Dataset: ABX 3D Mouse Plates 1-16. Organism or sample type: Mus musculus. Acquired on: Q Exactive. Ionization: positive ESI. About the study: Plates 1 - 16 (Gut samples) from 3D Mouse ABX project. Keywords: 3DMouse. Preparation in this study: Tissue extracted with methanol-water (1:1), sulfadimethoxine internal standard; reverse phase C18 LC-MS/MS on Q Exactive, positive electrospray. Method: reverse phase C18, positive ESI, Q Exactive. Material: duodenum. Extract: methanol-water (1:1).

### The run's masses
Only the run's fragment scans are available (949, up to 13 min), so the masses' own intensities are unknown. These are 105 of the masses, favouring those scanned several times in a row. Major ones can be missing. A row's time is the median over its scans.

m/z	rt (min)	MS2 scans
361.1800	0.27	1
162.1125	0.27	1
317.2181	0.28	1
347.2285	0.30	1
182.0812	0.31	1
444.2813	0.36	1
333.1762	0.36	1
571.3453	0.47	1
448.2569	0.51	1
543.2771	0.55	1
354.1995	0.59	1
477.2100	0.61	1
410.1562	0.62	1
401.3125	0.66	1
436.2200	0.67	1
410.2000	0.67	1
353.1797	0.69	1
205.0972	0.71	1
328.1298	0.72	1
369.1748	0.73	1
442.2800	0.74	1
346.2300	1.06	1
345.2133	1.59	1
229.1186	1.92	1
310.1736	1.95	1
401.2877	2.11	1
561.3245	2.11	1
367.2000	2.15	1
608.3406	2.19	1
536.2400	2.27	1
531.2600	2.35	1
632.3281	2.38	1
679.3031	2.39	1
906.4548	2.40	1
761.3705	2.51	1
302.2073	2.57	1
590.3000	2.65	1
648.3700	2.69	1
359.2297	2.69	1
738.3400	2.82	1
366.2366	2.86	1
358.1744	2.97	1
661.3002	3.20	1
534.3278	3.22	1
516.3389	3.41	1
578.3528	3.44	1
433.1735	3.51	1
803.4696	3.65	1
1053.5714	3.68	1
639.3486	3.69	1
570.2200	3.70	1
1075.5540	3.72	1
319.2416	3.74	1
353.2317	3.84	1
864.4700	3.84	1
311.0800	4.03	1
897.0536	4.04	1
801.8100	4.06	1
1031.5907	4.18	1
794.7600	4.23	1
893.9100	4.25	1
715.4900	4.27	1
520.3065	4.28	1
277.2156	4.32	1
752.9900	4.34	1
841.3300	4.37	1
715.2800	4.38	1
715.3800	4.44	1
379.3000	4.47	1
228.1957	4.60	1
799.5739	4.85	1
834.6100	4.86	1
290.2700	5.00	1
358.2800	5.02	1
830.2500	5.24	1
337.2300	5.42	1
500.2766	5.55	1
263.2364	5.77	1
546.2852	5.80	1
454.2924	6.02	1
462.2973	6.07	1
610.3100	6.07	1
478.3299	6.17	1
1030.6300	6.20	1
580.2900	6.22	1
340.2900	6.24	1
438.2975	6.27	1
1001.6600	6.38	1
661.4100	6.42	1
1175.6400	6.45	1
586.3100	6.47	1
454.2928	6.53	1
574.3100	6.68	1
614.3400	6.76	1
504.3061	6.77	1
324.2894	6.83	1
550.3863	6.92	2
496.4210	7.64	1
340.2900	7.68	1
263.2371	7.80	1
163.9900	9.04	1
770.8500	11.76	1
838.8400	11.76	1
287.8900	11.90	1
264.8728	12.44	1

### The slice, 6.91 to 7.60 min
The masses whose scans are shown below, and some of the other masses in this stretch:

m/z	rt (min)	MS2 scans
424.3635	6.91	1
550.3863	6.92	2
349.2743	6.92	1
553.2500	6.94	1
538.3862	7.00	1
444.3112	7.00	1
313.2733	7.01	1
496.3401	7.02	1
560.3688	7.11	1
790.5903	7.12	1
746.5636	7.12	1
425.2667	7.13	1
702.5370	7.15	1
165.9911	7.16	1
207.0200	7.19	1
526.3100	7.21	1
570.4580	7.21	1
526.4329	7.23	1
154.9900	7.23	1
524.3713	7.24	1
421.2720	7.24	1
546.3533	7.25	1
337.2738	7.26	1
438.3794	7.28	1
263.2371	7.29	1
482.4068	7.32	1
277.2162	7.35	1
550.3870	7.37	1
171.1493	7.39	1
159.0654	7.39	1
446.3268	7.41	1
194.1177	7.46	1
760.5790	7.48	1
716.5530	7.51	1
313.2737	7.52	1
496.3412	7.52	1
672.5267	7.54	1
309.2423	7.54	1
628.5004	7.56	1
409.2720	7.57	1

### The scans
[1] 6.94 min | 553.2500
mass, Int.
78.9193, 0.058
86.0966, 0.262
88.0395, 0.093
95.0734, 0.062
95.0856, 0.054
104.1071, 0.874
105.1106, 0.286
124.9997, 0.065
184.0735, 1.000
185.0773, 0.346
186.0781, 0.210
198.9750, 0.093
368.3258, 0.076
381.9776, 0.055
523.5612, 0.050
Small ions: 104.1071 C5H14NO+, 95.0856 C7H11+, 88.0395 C3H6NO2+, 86.0966 C5H12N+.

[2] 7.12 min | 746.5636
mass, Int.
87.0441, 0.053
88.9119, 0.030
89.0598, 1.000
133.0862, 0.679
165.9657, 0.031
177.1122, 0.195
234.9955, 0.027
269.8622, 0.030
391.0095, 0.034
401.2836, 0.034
Likely formula C37H76O13 ([M+NH4]+, ion C37H80NO13+). Likely class: Organooxygen compounds.
Peaks: 177.1122 C8H17O4+ | 133.0862 C6H13O3+ | 89.0598 C4H9O2+ | 87.0441 C4H7O2+
Candidates for C37H76O13 [M+NH4]+, with the chance of each: CCCCCCCCCCCCCOCCOCCOCCOCCOCCOCCOCCOCCOCCOCCOCCOCCO, p=0.46 | CC(C)CCCCCCCCCCOCCOCCOCCOCCOCCOCCOCCOCCOCCOCCOCCOCCO, p=0.04 | other, p=0.50

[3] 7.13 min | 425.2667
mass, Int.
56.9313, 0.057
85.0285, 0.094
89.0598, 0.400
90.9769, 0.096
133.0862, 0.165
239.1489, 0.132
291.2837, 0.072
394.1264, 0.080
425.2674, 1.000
Ion formula probably C20H42O7P+. A better scan would help confirm this.
Peaks: 425.2674 precursor | 133.0862 C6H13O3+ | 89.0598 C4H9O2+ | 85.0285 C4H5O2+
Candidates, with the chance of each: CCCCCCCCCCCCOCCOCCOCCOCCOP(=O)(O)O as [M+H-H2O]+, p=0.15 | 2-(2-phosphonooxyethoxy)ethyl hexadecanoate, CCCCCCCCCCCCCCCC(=O)OCCOCCOP(=O)(O)O as [M+H]+, p=0.03 | other, p=0.82

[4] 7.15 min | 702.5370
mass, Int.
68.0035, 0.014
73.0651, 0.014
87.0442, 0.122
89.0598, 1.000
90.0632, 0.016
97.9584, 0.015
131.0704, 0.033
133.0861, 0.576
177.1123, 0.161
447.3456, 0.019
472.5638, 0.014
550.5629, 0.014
Ion formula probably C35H76NO12+.
Peaks: 177.1123 C8H17O4+ | 133.0861 C6H13O3+ | 89.0598 C4H9O2+ | 87.0442 C4H7O2+
Candidates for C35H72O12 [M+NH4]+, with the chance of each: CCCCCCCCCCCCCOCCOCCOCCOCCOCCOCCOCCOCCOCCOCCOCCO, p=0.41 | other, p=0.59

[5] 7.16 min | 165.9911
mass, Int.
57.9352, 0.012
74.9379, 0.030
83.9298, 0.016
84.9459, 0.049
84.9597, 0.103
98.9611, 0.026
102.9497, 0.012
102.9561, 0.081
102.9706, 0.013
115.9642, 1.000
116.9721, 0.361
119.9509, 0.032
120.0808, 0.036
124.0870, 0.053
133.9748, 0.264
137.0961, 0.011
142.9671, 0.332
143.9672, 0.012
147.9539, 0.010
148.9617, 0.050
Reads as inorganic or metal-containing ion.

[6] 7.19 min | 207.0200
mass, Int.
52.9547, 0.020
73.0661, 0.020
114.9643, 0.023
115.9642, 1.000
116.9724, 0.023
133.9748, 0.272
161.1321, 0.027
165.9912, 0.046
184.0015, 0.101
Reads as inorganic or metal-containing ion. A better scan would help confirm this.

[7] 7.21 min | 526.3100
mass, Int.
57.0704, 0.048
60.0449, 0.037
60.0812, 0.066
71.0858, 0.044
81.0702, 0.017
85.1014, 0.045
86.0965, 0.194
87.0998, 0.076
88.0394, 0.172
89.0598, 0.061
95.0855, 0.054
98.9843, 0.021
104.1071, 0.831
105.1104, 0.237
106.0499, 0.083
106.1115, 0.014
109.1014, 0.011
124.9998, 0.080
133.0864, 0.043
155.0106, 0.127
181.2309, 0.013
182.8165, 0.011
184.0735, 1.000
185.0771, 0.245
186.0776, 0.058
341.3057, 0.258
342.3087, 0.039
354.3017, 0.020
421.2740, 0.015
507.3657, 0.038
Small ions: 106.0499 C3H8NO3+, 104.1071 C5H14NO+, 95.0855 C7H11+, 89.0598 C4H9O2+, 88.0394 C3H6NO2+, 86.0965 C5H12N+, 60.0812 C3H10N+.

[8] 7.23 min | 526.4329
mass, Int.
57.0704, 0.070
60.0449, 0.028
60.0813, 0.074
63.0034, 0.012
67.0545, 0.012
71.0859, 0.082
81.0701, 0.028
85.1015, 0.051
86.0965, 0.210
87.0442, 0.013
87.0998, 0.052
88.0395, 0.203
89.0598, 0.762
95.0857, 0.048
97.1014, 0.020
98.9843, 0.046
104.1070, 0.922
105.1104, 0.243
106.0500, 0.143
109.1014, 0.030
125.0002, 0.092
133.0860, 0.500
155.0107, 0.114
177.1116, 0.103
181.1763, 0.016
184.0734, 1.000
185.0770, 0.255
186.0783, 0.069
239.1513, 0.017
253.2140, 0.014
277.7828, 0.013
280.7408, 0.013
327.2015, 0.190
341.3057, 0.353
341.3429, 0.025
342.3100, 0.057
Small ions: 133.0860 C6H13O3+, 106.0500 C3H8NO3+, 104.1070 C5H14NO+, 89.0598 C4H9O2+, 88.0395 C3H6NO2+, 86.0965 C5H12N+, 85.1015 C6H13+, 71.0859 C5H11+, 60.0813 C3H10N+, 57.0704 C4H9+.

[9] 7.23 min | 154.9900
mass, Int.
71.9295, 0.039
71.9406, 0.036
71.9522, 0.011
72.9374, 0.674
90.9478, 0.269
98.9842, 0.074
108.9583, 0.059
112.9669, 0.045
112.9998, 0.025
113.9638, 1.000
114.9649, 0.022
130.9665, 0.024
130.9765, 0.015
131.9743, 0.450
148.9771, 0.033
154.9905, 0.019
Reads as inorganic or metal-containing ion.

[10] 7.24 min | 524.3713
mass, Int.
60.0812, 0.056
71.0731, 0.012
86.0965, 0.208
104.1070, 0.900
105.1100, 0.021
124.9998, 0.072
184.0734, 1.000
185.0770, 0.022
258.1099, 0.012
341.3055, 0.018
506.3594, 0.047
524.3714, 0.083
Level 3: LPC 18:0 | C26H54NO7P | [M+H]+. The spectrum gives chain length, not branching or attachment site.
Peaks: 524.3714 precursor | 506.3594 C26H53NO6P+ (H2O lost) | 184.0734 C5H15NO4P+ | 124.9998 C2H6O4P+ | 104.1070 C5H14NO+ | 86.0965 C5H12N+ | 60.0812 C3H10N+

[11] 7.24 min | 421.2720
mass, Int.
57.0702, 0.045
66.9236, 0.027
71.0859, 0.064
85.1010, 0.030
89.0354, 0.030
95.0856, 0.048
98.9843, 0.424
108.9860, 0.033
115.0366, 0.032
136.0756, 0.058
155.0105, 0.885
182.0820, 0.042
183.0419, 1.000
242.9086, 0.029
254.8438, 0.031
Ion formula probably C21H42O6P+.
Peaks: 183.0419 C5H12O5P+ | 155.0105 C3H8O5P+ | 98.9843 H4O4P+ | 95.0856 C7H11+ | 71.0859 C5H11+ | 57.0702 C4H9+

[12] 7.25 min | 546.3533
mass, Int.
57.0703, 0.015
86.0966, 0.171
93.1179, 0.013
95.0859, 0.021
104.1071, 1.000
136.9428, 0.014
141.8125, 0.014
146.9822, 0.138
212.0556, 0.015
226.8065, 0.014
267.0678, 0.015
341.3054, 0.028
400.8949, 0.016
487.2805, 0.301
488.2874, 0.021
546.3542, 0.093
Comes out with scan 10, and together they fit one molecule, C26H54NO7P, as [M+H]+ there and [M+Na]+ here. The ion is then C26H54NNaO7P+.
Peaks: 546.3542 precursor | 487.2805 C23H45NaO7P+ (C3H9N lost) | 146.9822 C2H5NaO4P+ | 104.1071 C5H14NO+ | 86.0966 C5H12N+

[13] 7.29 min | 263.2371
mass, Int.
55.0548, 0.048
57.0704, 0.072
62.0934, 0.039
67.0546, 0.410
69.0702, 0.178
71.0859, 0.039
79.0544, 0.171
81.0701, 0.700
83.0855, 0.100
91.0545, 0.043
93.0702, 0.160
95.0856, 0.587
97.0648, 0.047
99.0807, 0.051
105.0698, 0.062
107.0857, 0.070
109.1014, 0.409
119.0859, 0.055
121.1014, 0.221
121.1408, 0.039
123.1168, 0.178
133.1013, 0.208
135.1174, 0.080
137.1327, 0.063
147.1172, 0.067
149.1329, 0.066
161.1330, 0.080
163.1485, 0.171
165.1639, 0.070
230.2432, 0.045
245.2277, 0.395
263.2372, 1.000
Composition C18H31O+; not identified further. Likely class: Fatty Acyls.
Peaks: 263.2372 precursor | 165.1639 C12H21+ (C6H10O lost) | 163.1485 C12H19+ | 161.1330 C12H17+ | 149.1329 C11H17+ | 147.1172 C11H15+ | 137.1327 C10H17+ | 135.1174 C10H15+ | 133.1013 C10H13+ | 123.1168 C9H15+ | 121.1014 C9H13+ | 119.0859 C9H11+ | 109.1014 C8H13+ | 107.0857 C8H11+ | 105.0698 C8H9+ | 99.0807 C6H11O+ | 97.0648 C6H9O+ | 95.0856 C7H11+ | 93.0702 C7H9+ | 91.0545 C7H7+ | 83.0855 C6H11+ | 81.0701 C6H9+ | 79.0544 C6H7+ | 71.0859 C5H11+ | 69.0702 C5H9+ | 67.0546 C5H7+ | 57.0704 C4H9+ | 55.0548 C4H7+

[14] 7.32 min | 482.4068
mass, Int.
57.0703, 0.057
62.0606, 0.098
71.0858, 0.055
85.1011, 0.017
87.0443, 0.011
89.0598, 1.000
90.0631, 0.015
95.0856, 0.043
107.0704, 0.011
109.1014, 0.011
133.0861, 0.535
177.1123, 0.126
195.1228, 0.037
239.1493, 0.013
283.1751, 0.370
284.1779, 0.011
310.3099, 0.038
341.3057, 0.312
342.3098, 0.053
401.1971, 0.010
Likely formula C25H52O7 ([M+NH4]+, ion C25H56NO7+). Likely class: Organooxygen compounds.
Peaks: 283.1751 C12H27O7+ | 95.0856 C7H11+ | 71.0858 C5H11+ | 57.0703 C4H9+
Candidates for C25H52O7 [M+NH4]+, with the chance of each: CCCCCCCCCCCCCOCCOCCOCCOCCOCCOCCO, p=0.28 | CCCCCCCCCCCC(C)OCCOCCOCCOCCOCCOCCO (in silico), p=0.06 | other, p=0.66

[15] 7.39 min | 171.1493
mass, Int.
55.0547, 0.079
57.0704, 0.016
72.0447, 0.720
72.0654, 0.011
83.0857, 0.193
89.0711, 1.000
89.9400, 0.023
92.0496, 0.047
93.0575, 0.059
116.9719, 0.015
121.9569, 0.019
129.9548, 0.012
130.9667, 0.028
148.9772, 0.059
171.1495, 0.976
Likely formula C9H18N2O ([M+H]+, ion C9H19N2O+).
Peaks: 171.1495 precursor | 92.0496 C6H6N+ | 89.0711 C3H9N2O+ (C6H10 lost) | 83.0857 C6H11+ (C3H8N2O lost) | 72.0447 C3H6NO+ (C6H13N lost) | 55.0547 C4H7+
Candidates for C9H18N2O [M+H]+, with the chance of each: 3-Cyclohexyl-1,1-dimethylurea, CN(C)C(=O)NC1CCCCC1, p=0.28 | other, p=0.72

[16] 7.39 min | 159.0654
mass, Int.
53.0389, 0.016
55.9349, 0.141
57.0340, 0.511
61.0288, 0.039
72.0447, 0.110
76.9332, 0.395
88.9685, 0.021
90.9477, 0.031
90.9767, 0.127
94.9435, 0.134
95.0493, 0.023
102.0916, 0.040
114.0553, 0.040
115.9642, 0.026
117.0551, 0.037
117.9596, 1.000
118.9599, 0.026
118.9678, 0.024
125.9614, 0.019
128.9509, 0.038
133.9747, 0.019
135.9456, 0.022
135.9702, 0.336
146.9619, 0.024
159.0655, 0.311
Likely formula C7H10O4 ([M+H]+, ion C7H11O4+).

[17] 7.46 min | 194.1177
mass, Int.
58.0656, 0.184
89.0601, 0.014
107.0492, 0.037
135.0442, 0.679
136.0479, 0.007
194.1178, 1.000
Tentatively (4-carboxyphenyl)methyl-trimethylazanium, C[N+](C)(C)Cc1ccc(C(=O)O)cc1 (C11H16NO2, [M]+).
Peaks: 194.1178 precursor | 135.0442 C8H7O2+ (C3H9N lost) | 107.0492 C7H7O+ (C4H9NO lost) | 58.0656 C3H8N+
Candidates for C11H16NO2 [M]+, with the chance of each: (4-carboxyphenyl)methyl-trimethylazanium, C[N+](C)(C)Cc1ccc(C(=O)O)cc1, p=0.58 | (3-carboxyphenyl)methyl-trimethylazanium, C[N+](C)(C)Cc1cccc(C(=O)O)c1, p=0.06 | other, p=0.36

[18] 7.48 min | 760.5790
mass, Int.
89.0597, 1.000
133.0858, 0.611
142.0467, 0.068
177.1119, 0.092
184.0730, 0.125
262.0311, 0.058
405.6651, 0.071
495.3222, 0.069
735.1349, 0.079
[M+NH4]+ of C38H78O13; a weak lead is CCCCCCCCCCCCCCOCCOCCOCCOCCOCCOCCOCCOCCOCCOCCOCCOCCO or something close to it. Likely class: Organooxygen compounds.
Peaks: 177.1119 C8H17O4+ | 133.0858 C6H13O3+ | 89.0597 C4H9O2+

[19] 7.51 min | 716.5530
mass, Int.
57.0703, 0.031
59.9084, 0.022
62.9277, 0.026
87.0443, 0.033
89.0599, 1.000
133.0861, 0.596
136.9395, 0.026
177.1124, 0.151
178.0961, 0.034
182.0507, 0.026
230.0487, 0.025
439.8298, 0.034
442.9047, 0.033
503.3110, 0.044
Likely formula C36H74O12 ([M+NH4]+, ion C36H78NO12+). Likely class: Organooxygen compounds.
Peaks: 177.1124 C8H17O4+ | 133.0861 C6H13O3+ | 89.0599 C4H9O2+
Candidates for C36H74O12 [M+NH4]+, with the chance of each: CCCCCCCCCCCCCCOCCOCCOCCOCCOCCOCCOCCOCCOCCOCCOCCO, p=0.46 | other, p=0.54

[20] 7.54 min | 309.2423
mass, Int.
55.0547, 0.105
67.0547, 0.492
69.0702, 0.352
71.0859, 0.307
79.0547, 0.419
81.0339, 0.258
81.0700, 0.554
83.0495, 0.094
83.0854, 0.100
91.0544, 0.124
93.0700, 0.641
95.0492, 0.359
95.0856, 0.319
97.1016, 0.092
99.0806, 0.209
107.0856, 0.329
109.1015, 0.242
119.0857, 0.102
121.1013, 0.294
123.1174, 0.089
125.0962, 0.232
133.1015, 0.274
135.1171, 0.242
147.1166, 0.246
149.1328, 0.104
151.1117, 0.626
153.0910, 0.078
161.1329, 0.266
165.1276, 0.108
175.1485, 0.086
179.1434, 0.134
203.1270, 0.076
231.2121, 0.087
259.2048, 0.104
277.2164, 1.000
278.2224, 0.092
Probably FA 18:3;O methyl ester, C19H32O3, as [M+H]+.
Peaks: 277.2164 C18H29O2+ (CH4O lost) | 179.1434 C12H19O+ | 175.1485 C13H19+ | 165.1276 C11H17O+ | 161.1329 C12H17+ | 153.0910 C9H13O2+ | 151.1117 C10H15O+ | 149.1328 C11H17+ | 147.1166 C11H15+ | 135.1171 C10H15+ | 133.1015 C10H13+ | 125.0962 C8H13O+ | 123.1174 C9H15+ | 121.1013 C9H13+ | 119.0857 C9H11+ | 109.1015 C8H13+ | 107.0856 C8H11+ | 99.0806 C6H11O+ | 97.1016 C7H13+ | 95.0856 C7H11+ | 95.0492 C6H7O+ | 93.0700 C7H9+ | 91.0544 C7H7+ | 83.0854 C6H11+ | 83.0495 C5H7O+ | 81.0700 C6H9+ | 81.0339 C5H5O+ | 79.0547 C6H7+ | 71.0859 C5H11+ | 69.0702 C5H9+ | 67.0547 C5H7+ | 55.0547 C4H7+

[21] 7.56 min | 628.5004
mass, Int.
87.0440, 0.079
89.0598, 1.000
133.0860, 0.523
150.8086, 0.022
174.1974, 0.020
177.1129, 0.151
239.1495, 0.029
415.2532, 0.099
[M+NH4]+ of C32H66O10; a weak lead is CCCCCCCCCCCCCCOCCOCCOCCOCCOCCOCCOCCOCCOCCO or something close to it. Likely class: Organooxygen compounds.
Peaks: 415.2532 C18H39O10+ | 177.1129 C8H17O4+ | 133.0860 C6H13O3+ | 89.0598 C4H9O2+ | 87.0440 C4H7O2+

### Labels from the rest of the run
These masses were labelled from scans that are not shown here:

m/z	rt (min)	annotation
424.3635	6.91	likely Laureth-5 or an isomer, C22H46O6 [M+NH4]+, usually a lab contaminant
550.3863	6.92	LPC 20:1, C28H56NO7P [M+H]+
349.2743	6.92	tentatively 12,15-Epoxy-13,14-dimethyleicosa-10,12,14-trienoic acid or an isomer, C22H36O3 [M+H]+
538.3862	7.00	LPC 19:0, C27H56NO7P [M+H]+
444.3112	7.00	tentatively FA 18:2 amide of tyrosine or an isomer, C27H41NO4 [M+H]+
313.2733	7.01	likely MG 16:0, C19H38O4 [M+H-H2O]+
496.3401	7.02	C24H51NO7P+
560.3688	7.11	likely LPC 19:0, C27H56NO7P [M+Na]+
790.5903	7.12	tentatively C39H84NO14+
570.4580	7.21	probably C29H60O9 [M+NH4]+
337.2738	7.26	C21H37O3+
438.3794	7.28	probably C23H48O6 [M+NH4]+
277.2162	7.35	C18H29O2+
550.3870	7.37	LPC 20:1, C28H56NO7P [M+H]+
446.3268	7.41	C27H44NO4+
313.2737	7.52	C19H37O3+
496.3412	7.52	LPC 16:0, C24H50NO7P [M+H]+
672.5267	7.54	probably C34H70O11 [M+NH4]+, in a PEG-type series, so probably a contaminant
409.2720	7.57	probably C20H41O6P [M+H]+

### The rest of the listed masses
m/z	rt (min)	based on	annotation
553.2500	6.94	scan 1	unassigned
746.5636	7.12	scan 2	probably C37H76O13 [M+NH4]+
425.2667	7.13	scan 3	tentatively C20H42O7P+
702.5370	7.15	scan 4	tentatively C35H76NO12+
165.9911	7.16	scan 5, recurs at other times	probably an inorganic or metal-containing ion (perhaps background, or a peak's tail)
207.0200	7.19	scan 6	probably an inorganic or metal-containing ion
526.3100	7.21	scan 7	unassigned
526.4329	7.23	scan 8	unassigned
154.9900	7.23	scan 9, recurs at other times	probably an inorganic or metal-containing ion (perhaps background, or a peak's tail)
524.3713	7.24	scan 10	LPC 18:0, C26H54NO7P [M+H]+
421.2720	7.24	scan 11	tentatively C21H42O6P+
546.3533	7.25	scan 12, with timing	probably [M+Na]+ of the molecule that gives 524.3713 (LPC 18:0)
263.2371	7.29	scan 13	C18H31O+
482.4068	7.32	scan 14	probably C25H52O7 [M+NH4]+
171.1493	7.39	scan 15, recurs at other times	probably C9H18N2O [M+H]+ (perhaps background, or a peak's tail)
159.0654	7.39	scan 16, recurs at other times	probably C7H10O4 [M+H]+ (perhaps background, or a peak's tail)
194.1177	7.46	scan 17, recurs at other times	tentatively (4-carboxyphenyl)methyl-trimethylazanium, C11H16NO2 [M]+, usually a lab contaminant (perhaps background, or a peak's tail)
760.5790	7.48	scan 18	tentatively CCCCCCCCCCCCCCOCCOCCOCCOCCOCCOCCOCCOCCOCCOCCOCCOCCO or an isomer, C38H78O13 [M+NH4]+, usually a lab contaminant
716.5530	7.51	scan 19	probably C36H74O12 [M+NH4]+, in a PEG-type series, so probably a contaminant
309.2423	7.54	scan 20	likely FA 18:3;O methyl ester, C19H32O3 [M+H]+
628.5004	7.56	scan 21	tentatively CCCCCCCCCCCCCCOCCOCCOCCOCCOCCOCCOCCOCCOCCO or an isomer, C32H66O10 [M+NH4]+, usually a lab contaminant

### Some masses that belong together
- At 7.24 min, 2 masses probably come from one molecule, LPC 18:0 (C26H54NO7P): 524.3713 [M+H]+ and 546.3533 [M+Na]+.